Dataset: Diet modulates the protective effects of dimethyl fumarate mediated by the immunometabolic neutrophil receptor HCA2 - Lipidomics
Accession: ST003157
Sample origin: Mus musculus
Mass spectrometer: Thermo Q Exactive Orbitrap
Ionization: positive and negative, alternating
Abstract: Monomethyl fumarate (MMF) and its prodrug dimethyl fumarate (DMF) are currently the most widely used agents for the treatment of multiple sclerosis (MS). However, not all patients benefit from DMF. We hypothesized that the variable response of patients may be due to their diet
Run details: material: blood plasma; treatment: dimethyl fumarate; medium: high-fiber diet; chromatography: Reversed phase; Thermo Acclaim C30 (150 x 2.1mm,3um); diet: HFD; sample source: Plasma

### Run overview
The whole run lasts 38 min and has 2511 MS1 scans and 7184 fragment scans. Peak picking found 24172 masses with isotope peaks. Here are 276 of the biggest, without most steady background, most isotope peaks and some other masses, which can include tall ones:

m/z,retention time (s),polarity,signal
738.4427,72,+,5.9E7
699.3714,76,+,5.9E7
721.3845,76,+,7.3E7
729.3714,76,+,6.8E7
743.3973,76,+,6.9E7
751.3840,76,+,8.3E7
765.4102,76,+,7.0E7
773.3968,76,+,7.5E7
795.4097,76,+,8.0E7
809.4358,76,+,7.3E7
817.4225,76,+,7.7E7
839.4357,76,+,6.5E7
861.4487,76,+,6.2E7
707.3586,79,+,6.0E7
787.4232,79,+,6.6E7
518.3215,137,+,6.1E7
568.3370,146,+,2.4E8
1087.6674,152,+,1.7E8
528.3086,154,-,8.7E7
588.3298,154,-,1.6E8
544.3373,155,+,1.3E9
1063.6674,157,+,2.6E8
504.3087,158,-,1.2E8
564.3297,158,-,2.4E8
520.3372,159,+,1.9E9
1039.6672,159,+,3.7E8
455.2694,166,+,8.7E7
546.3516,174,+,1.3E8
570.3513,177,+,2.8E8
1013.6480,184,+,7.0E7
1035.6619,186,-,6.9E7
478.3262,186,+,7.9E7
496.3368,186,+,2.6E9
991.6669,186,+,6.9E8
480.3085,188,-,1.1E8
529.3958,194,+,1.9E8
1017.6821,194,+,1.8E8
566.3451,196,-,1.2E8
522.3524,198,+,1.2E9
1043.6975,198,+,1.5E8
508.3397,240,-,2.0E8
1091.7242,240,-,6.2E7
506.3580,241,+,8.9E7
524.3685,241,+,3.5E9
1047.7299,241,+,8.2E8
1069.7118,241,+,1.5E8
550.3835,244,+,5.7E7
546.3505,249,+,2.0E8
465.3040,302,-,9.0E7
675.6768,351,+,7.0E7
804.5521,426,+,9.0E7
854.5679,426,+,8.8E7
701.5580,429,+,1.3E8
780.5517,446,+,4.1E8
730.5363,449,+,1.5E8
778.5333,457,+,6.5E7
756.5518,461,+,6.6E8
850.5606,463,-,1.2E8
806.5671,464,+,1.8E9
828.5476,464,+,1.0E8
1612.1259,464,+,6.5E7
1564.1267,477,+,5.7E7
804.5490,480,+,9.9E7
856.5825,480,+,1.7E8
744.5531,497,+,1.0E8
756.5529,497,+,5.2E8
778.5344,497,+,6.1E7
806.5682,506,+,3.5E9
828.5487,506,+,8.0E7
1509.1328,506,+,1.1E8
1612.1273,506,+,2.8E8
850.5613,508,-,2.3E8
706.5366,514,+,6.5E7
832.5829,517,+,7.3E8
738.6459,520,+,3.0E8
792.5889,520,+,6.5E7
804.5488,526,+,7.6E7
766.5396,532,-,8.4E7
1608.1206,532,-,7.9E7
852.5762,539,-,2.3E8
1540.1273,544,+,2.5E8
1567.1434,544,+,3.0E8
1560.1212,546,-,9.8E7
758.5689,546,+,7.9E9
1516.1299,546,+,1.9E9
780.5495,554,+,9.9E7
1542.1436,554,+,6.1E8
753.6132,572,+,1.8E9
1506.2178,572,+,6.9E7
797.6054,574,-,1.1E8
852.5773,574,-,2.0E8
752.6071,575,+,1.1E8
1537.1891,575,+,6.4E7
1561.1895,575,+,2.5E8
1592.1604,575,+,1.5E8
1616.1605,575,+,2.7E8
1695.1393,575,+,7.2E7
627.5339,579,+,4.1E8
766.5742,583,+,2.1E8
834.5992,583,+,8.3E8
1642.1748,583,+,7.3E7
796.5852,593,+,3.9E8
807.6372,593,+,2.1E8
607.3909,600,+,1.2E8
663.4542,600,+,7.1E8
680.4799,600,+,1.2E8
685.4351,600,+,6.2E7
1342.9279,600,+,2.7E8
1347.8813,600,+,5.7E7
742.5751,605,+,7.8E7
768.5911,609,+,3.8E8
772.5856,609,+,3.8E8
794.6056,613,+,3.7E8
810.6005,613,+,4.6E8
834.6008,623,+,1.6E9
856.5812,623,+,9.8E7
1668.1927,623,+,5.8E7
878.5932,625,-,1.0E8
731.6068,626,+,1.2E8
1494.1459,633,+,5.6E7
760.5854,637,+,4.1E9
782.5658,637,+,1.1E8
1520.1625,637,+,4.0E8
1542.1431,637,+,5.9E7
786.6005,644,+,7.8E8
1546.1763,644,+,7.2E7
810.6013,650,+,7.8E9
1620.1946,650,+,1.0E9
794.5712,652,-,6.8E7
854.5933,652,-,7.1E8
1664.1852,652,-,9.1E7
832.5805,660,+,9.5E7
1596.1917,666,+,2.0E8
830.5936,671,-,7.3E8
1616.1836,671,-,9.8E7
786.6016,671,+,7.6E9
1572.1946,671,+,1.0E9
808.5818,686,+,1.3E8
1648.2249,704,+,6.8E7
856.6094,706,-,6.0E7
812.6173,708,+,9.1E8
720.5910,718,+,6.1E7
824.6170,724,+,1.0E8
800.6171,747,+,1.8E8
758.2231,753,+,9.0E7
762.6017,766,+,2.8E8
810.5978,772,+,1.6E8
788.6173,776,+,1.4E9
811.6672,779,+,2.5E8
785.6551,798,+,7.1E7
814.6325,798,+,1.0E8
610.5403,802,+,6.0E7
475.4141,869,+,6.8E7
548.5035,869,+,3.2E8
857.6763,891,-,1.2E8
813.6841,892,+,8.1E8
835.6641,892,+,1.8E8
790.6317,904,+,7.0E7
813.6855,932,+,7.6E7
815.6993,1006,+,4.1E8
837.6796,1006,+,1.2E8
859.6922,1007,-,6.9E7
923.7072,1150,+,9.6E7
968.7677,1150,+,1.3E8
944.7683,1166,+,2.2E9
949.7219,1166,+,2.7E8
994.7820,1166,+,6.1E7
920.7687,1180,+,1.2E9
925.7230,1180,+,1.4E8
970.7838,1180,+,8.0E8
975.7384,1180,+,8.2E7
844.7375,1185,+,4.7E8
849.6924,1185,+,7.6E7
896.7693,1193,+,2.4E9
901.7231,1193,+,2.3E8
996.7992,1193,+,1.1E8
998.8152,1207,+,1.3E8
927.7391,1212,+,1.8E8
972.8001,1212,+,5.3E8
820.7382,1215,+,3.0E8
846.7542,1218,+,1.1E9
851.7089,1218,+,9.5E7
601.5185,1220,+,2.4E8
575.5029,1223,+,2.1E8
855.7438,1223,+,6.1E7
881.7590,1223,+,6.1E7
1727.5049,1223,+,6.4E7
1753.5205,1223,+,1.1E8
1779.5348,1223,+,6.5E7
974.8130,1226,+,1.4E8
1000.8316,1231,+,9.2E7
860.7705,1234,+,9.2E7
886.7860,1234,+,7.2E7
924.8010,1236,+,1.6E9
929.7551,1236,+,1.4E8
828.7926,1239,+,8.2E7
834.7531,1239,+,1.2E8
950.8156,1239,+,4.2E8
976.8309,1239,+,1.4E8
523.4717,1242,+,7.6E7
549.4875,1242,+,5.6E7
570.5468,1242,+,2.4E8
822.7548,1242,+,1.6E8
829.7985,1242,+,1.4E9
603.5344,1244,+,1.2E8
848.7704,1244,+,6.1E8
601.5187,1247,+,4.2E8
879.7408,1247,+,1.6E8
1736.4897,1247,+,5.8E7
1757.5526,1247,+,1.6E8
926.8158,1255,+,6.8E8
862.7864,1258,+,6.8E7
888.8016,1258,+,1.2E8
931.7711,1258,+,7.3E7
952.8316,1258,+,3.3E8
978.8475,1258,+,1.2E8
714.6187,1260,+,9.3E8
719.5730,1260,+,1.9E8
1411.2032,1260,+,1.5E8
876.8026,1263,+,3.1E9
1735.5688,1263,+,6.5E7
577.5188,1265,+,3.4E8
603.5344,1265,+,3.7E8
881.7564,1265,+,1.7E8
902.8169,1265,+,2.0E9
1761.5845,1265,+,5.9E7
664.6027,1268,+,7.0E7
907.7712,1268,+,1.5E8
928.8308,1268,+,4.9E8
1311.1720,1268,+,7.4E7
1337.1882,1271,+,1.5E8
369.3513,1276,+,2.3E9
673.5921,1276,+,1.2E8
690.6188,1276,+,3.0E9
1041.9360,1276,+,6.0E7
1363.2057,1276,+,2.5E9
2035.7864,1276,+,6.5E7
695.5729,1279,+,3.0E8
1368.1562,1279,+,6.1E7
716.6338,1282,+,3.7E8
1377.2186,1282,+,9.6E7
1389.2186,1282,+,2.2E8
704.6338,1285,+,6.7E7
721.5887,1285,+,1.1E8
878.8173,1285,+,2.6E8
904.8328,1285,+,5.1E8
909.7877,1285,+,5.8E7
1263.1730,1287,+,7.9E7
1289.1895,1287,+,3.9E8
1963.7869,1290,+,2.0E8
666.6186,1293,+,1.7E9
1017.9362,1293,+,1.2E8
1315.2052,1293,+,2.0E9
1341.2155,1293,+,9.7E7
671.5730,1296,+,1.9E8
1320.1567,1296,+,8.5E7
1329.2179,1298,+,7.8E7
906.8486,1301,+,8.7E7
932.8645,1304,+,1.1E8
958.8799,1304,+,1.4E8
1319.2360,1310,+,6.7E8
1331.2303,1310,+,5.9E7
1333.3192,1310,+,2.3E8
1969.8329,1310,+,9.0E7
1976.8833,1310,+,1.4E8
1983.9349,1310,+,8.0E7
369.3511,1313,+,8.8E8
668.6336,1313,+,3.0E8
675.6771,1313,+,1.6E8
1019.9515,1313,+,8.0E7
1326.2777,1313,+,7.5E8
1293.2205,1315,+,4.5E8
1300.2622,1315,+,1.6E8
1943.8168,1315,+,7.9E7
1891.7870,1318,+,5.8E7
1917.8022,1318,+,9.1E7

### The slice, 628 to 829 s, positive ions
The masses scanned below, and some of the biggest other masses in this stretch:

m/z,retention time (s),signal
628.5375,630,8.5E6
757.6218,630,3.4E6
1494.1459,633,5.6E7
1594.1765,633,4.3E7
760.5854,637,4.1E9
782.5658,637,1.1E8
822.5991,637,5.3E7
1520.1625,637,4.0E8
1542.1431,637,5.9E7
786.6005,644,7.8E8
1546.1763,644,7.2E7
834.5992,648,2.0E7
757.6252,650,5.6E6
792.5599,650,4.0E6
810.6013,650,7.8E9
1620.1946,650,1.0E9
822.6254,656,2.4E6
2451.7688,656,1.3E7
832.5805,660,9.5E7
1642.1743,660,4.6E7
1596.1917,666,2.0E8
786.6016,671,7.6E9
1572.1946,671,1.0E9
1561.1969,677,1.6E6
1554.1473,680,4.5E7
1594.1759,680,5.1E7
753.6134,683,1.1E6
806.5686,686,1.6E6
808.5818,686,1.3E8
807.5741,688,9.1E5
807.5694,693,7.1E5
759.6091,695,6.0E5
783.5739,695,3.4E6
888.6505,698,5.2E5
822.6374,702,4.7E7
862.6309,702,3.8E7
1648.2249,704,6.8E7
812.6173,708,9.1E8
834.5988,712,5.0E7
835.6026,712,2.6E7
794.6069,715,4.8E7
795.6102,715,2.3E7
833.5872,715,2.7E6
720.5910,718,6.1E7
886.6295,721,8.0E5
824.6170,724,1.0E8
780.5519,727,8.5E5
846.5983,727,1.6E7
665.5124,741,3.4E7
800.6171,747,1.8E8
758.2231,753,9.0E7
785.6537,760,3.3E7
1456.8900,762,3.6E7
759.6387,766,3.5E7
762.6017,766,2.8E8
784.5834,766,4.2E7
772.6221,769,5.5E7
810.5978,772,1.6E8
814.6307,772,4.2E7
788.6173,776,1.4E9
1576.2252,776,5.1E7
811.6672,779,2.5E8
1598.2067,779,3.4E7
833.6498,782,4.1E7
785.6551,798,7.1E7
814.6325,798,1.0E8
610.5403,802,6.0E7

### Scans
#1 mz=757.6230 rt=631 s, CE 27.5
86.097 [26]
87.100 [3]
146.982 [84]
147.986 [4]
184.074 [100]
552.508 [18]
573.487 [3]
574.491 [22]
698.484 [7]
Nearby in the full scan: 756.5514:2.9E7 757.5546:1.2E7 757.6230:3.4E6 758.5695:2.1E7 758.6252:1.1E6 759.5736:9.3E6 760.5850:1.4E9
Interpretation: Lipid SM 38:2;O2 (C43H85N2O6P, [M+H]+); chains and positions are not fixed. (p = 0.97).
Fragment ions: 86.097 C5H12N+ | 184.074 C5H15NO4P+

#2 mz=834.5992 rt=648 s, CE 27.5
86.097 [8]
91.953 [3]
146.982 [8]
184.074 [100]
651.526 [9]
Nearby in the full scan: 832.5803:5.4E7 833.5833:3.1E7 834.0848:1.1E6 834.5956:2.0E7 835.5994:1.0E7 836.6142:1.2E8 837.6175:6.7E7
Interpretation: Lipid PC 40:6 (C48H84NO8P, [M+H]+); chains and positions are not fixed. (p = 0.96).
Fragment ions: 86.097 C5H12N+ | 184.074 C5H15NO4P+

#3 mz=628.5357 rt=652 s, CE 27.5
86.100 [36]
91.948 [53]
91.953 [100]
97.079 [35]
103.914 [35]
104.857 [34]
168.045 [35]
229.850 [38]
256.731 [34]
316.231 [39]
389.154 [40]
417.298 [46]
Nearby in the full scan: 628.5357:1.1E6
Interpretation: Ion formula probably C41H71O4+. What was isolated is the M+1 isotope of that ion.

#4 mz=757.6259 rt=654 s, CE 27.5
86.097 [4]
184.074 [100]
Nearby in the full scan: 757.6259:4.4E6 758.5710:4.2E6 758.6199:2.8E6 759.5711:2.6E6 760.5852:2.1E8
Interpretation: Lipid SM 38:2;O2 (C43H85N2O6P, [M+H]+); chains and positions are not fixed. (p = 1.00).
Fragment ions: 86.097 C5H12N+ | 184.074 C5H15NO4P+

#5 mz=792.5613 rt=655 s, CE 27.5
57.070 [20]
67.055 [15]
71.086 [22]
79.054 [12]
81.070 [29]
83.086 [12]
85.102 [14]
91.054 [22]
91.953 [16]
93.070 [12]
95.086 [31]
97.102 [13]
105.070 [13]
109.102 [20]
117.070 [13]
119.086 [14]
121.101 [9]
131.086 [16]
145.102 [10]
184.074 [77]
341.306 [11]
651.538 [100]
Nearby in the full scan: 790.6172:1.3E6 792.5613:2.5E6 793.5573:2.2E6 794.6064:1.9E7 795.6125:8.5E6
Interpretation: Small ions: 145.102 C11H13+, 131.086 C10H11+, 121.101 C9H13+, 119.086 C9H11+, 117.070 C9H9+, 109.102 C8H13+, 105.070 C8H9+, 97.102 C7H13+, 95.086 C7H11+, 93.070 C7H9+, 91.054 C7H7+, 85.102 C6H13+, 83.086 C6H11+, 81.070 C6H9+, 79.054 C6H7+, 71.086 C5H11+, 67.055 C5H7+, 57.070 C4H9+. Commonly read as 91.054 (benzyl or tropylium), though other structures fit.

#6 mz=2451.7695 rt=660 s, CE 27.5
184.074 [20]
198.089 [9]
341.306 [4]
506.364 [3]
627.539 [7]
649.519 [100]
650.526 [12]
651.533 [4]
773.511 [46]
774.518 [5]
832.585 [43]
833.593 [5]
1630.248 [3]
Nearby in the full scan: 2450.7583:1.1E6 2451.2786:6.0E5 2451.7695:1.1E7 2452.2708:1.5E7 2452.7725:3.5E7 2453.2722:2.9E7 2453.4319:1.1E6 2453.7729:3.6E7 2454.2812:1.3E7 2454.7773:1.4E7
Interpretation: Likely multiply charged ion. This ion alone may not settle the call. (p = 0.90)

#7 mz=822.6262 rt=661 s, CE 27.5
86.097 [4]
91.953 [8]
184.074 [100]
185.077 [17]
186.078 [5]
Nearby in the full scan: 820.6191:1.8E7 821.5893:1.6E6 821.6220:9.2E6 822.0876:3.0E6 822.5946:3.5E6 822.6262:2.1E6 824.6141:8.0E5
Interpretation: A weak lead: PC O-40:6, C48H86NO7P, [M+H]+. What was isolated is the M+2 isotope of that ion. (p = 0.66) The spectrum may be mixed.

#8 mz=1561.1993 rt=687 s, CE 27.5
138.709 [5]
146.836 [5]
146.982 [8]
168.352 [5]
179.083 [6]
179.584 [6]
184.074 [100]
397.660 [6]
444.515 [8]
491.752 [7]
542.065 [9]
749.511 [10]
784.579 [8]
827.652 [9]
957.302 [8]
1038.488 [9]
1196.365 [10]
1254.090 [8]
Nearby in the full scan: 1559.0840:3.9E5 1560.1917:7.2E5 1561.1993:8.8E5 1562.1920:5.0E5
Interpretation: Ion formula probably C86H168N3O16P2+.
Fragment ions: 184.074 C5H15NO4P+

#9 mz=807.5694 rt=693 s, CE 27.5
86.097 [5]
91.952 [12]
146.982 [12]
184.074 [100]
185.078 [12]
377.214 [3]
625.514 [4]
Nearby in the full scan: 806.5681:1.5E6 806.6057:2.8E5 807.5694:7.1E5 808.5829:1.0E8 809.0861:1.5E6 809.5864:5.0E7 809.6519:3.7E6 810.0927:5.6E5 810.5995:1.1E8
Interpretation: Probably PC 38:6, C46H80NO8P, as [M+H]+. What was isolated is the M+1 isotope of that ion. (p = 0.78)

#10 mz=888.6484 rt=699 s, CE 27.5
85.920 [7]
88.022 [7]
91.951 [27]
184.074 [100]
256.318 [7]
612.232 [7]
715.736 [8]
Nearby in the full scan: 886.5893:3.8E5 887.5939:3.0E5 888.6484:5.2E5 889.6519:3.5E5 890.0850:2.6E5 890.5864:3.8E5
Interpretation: Lipid: PC 44:7 (C52H90NO8P, [M+H]+).
Fragment ions: 184.074 C5H15NO4P+

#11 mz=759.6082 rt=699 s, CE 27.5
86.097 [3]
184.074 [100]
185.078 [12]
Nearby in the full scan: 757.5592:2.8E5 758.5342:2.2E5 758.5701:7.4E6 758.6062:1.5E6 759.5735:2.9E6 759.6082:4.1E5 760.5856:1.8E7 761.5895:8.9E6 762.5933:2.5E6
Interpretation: Ion formula probably C43H85NO7P+. The spectrum may be mixed.

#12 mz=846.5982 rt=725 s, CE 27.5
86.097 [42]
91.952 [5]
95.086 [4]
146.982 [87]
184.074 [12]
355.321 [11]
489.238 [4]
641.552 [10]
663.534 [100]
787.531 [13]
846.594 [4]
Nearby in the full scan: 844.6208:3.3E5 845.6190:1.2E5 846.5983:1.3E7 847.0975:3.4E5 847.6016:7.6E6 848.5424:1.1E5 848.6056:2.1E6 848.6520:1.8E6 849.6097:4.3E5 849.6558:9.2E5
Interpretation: Ion formula C47H86NNaO8P+; adduct and structure open. (p = 0.97). Likely class: Glycerophospholipids.
Fragment ions: 86.097 C5H12N+ | 95.086 C7H11+ | 146.982 C2H5NaO4P+ | 355.321 C22H43O3+ | 787.531 C44H77NaO8P+ | 846.594 precursor

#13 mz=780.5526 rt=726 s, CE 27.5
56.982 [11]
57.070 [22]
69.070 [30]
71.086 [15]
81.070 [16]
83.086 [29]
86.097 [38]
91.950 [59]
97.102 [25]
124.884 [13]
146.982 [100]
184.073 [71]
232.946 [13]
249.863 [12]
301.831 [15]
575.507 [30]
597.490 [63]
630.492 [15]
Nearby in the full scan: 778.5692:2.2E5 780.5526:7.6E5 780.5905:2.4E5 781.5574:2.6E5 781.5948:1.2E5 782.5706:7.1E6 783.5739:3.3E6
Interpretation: Lipid PC 34:2 (C42H80NO8P, [M+Na]+); chains and positions are not fixed. This ion alone may not settle the call. (p = 0.92).
Fragment ions: 57.070 C4H9+ | 69.070 C5H9+ | 71.086 C5H11+ | 81.070 C6H9+ | 83.086 C6H11+ | 86.097 C5H12N+ | 97.102 C7H13+ | 146.982 C2H5NaO4P+ | 232.946 C4H3NaO8P+

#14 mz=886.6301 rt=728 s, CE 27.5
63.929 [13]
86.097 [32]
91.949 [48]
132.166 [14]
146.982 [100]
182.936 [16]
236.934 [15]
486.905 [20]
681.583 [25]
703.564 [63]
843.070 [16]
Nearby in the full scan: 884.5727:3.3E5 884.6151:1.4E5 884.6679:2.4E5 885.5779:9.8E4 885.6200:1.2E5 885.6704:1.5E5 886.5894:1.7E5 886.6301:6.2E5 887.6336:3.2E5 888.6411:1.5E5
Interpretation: Lipid PC 42:5 (C50H90NO8P, [M+Na]+); chains and positions are not fixed. This ion alone may not settle the call. (p = 0.93).
Fragment ions: 86.097 C5H12N+ | 146.982 C2H5NaO4P+

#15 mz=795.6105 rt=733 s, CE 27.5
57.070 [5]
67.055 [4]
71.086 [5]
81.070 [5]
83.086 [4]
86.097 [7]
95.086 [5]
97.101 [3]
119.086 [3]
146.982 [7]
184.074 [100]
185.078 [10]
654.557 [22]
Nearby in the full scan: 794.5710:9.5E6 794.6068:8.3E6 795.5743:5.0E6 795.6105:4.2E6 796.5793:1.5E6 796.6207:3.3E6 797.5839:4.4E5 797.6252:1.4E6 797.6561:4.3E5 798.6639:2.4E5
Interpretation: Probably PC O-38:5, C46H84NO7P, as [M+H]+. What was isolated is the M+1 isotope of that ion. (p = 0.77) The spectrum may be mixed.

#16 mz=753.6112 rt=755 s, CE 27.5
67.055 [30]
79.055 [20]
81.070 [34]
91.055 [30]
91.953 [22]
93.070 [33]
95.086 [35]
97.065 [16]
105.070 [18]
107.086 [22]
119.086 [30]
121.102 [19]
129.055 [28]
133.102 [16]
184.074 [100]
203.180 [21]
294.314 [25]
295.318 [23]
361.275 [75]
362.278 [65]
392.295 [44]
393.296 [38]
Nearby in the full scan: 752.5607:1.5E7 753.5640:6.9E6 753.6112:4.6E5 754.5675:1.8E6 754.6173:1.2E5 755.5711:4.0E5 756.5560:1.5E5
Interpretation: Small ions: 133.102 C10H13+, 121.102 C9H13+, 119.086 C9H11+, 107.086 C8H11+, 105.070 C8H9+, 95.086 C7H11+, 93.070 C7H9+, 91.055 C7H7+, 81.070 C6H9+, 79.055 C6H7+, 67.055 C5H7+. Commonly read as 91.055 (benzyl or tropylium), though other structures fit. Formula candidates: C40H86N2O8P+, score 0.09. The spectrum may be mixed.

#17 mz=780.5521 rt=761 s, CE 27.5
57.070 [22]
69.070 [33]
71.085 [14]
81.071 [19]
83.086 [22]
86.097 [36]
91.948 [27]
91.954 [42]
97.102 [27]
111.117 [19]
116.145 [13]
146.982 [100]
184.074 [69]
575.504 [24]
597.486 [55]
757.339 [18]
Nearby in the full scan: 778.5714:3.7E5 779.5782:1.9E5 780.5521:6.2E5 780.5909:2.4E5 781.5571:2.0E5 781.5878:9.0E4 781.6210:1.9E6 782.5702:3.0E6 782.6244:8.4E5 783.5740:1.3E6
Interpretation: Ion formula probably C44H79NO8P+. (p = 0.75). Likely class: Glycerophospholipids.
Fragment ions: 57.070 C4H9+ | 69.070 C5H9+ | 71.085 C5H11+ | 81.071 C6H9+ | 83.086 C6H11+ | 86.097 C5H12N+ | 97.102 C7H13+ | 111.117 C8H15+ | 184.074 C5H15NO4P+ | 575.504 C37H67O4+

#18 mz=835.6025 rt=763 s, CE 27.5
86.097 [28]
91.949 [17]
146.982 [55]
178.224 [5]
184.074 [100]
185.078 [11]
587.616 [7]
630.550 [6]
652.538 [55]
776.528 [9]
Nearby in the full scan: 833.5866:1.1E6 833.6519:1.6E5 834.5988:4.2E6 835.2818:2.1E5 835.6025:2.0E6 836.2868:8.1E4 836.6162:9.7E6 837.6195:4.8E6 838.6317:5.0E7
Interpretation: Ion formula probably C46H86NNaO8P+. (p = 0.89) Likely class: Glycerophospholipids. What was isolated is the M+1 isotope of that ion.

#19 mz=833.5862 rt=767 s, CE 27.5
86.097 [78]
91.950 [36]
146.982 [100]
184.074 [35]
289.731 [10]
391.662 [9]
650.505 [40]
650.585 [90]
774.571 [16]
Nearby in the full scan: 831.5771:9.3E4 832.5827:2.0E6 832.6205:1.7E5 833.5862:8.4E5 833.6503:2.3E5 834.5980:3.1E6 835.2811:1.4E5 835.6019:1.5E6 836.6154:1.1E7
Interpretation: Lipid PC 38:4 (C46H84NO8P, [M+Na]+); chains and positions are not fixed. What was isolated is the M+1 isotope of that ion. (p = 0.90)

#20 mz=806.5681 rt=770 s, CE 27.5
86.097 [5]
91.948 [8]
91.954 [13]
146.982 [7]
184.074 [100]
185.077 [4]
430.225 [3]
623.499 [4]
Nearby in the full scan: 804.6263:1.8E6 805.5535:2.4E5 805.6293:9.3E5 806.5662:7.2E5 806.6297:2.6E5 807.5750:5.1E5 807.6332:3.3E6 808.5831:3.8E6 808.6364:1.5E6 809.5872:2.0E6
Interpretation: Probably PC 38:6, C46H80NO8P, as [M+H]+. (p = 0.89).
Fragment ions: 86.097 C5H12N+ | 184.074 C5H15NO4P+

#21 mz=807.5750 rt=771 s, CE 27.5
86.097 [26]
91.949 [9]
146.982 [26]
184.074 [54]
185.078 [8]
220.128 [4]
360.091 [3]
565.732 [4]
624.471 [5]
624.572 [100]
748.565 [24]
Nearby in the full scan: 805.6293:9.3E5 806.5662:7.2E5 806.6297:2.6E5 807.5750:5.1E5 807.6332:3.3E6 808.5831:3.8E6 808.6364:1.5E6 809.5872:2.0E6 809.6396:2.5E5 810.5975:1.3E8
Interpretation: Probably PC 38:6, C46H80NO8P, as [M+H]+. What was isolated is the M+1 isotope of that ion. (p = 0.71) The spectrum may be mixed.

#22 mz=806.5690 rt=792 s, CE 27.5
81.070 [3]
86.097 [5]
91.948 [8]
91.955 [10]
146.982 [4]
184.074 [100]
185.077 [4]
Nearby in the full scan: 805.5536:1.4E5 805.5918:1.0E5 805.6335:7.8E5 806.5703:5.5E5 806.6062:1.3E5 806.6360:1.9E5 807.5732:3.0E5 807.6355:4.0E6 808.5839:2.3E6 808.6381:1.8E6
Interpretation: Probably PC 38:6, C46H80NO8P, as [M+H]+. (p = 0.90).
Fragment ions: 86.097 C5H12N+ | 184.074 C5H15NO4P+

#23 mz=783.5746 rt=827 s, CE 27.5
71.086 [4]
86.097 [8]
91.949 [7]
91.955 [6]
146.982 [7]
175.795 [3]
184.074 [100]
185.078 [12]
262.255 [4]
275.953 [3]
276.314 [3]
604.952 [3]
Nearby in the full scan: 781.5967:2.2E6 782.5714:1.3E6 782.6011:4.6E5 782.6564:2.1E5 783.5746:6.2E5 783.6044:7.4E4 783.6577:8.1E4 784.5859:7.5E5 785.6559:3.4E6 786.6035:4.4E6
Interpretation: Ion formula probably C42H82NNaO8P+. What was isolated is the M+1 isotope of that ion. (p = 0.76)

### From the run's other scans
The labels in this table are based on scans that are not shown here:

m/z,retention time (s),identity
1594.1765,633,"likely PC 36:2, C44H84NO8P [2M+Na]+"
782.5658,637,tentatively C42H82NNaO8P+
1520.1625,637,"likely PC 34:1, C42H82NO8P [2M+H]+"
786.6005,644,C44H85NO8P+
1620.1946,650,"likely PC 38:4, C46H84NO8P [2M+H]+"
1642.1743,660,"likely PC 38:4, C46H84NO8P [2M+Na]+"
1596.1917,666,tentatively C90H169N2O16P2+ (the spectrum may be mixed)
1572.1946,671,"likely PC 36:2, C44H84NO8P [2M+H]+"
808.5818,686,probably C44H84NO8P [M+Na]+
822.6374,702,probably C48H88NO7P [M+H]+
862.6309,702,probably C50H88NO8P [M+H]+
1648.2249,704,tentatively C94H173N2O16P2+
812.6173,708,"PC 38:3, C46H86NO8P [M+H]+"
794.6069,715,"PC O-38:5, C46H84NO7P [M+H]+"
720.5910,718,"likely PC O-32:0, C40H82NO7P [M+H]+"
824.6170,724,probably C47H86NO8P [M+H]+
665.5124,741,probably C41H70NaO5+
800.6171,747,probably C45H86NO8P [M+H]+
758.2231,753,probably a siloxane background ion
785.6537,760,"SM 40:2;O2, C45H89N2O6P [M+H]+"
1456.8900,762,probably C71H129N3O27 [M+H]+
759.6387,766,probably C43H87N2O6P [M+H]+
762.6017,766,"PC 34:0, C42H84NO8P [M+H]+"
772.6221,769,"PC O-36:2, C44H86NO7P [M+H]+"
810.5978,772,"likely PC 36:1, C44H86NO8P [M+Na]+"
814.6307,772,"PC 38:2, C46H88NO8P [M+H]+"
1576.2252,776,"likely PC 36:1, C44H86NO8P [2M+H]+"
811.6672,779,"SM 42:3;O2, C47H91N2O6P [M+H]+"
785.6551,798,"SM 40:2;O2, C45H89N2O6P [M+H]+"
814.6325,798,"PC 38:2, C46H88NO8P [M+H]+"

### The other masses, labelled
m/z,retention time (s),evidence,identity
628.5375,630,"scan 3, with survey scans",probably an isotope peak of 627.5345
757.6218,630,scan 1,"SM 38:2;O2, C43H85N2O6P [M+H]+"
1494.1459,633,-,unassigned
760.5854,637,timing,probably [M+H]+ of the molecule that gives 1520.1625 (likely PC 34:1)
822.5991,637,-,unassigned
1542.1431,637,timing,probably [2M+Na]+ of the molecule that gives 1520.1625 (likely PC 34:1)
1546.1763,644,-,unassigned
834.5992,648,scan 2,"PC 40:6, C48H84NO8P [M+H]+"
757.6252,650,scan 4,"SM 38:2;O2, C43H85N2O6P [M+H]+"
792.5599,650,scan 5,unassigned
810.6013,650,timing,probably [M+H]+ of the molecule that gives 1620.1946 (likely PC 38:4)
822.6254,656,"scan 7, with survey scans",probably an isotope peak of 820.6194
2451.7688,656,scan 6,probably a multiply charged ion
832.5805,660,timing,probably [M+Na]+ of the molecule that gives 1642.1743 (likely PC 38:4)
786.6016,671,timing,probably [M+H]+ of the molecule that gives 1572.1946 (likely PC 36:2)
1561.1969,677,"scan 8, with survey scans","probably an isotope peak of 1560.1943, and not the ion that its scan alone suggests"
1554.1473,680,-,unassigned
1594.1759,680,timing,probably [2M+Na]+ of the molecule that gives 808.5818 (C44H84NO8P)
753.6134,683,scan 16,unassigned
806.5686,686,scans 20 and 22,"likely PC 38:6, C46H80NO8P [M+H]+"
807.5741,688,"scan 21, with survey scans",probably an isotope peak of 806.5686
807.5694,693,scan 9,perhaps an isotope peak of C46H81NO8P+
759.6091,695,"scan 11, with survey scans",probably an isotope peak of 758.6063
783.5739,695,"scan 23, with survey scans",probably an isotope peak of 782.5707
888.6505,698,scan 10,"PC 44:7, C52H90NO8P [M+H]+"
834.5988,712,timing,probably [M+Na]+ of the molecule that gives 812.6173 (PC 38:3)
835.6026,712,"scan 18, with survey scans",probably an isotope peak of 834.5988
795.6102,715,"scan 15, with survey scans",probably an isotope peak of 794.6069
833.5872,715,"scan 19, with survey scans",probably an isotope peak of 832.5833
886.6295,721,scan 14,"likely PC 42:5, C50H90NO8P [M+Na]+"
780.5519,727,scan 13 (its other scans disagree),"likely PC 34:2, C42H80NO8P [M+Na]+"
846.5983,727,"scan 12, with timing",probably [M+Na]+ of the molecule that gives 824.6170 (C47H86NO8P)
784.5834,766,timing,probably [M+Na]+ of the molecule that gives 762.6017 (PC 34:0)
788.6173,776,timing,probably [M+H]+ of the molecule that gives 810.5978 (likely PC 36:1)
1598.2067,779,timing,probably [2M+Na]+ of the molecule that gives 1576.2252 (likely PC 36:1)
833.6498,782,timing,probably [M+Na]+ of the molecule that gives 811.6672 (SM 42:3;O2)
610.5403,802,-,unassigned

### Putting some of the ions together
- At 637 s, 3 masses probably come from one molecule, likely PC 34:1 (C42H82NO8P): 1520.1625 [2M+H]+, 760.5854 [M+H]+ and 1542.1431 [2M+Na]+.
- At 650 s, 2 masses probably come from one molecule, likely PC 38:4 (C46H84NO8P): 1620.1946 [2M+H]+ and 810.6013 [M+H]+.
- At 660 s, 2 masses probably come from one molecule, likely PC 38:4 (C46H84NO8P): 1642.1743 [2M+Na]+ and 832.5805 [M+Na]+.
- At 671 s, 2 masses probably come from one molecule, likely PC 36:2 (C44H84NO8P): 1572.1946 [2M+H]+ and 786.6016 [M+H]+.
- At 686 s, 2 masses probably come from one molecule, C44H84NO8P: 808.5818 [M+Na]+ and 1594.1759 [2M+Na]+.
- At 708 s, 2 masses probably come from one molecule, PC 38:3 (C46H86NO8P): 812.6173 [M+H]+ and 834.5988 [M+Na]+.
- At 724 s, 2 masses probably come from one molecule, C47H86NO8P: 824.6170 [M+H]+ and 846.5983 [M+Na]+.
- At 766 s, 2 masses probably come from one molecule, PC 34:0 (C42H84NO8P): 762.6017 [M+H]+ and 784.5834 [M+Na]+.
- At 772 s, 2 masses probably come from one molecule, likely PC 36:1 (C44H86NO8P): 810.5978 [M+Na]+ and 788.6173 [M+H]+.
- At 776 s, 2 masses probably come from one molecule, likely PC 36:1 (C44H86NO8P): 1576.2252 [2M+H]+ and 1598.2067 [2M+Na]+.
- At 779 s, 2 masses probably come from one molecule, SM 42:3;O2 (C47H91N2O6P): 811.6672 [M+H]+ and 833.6498 [M+Na]+.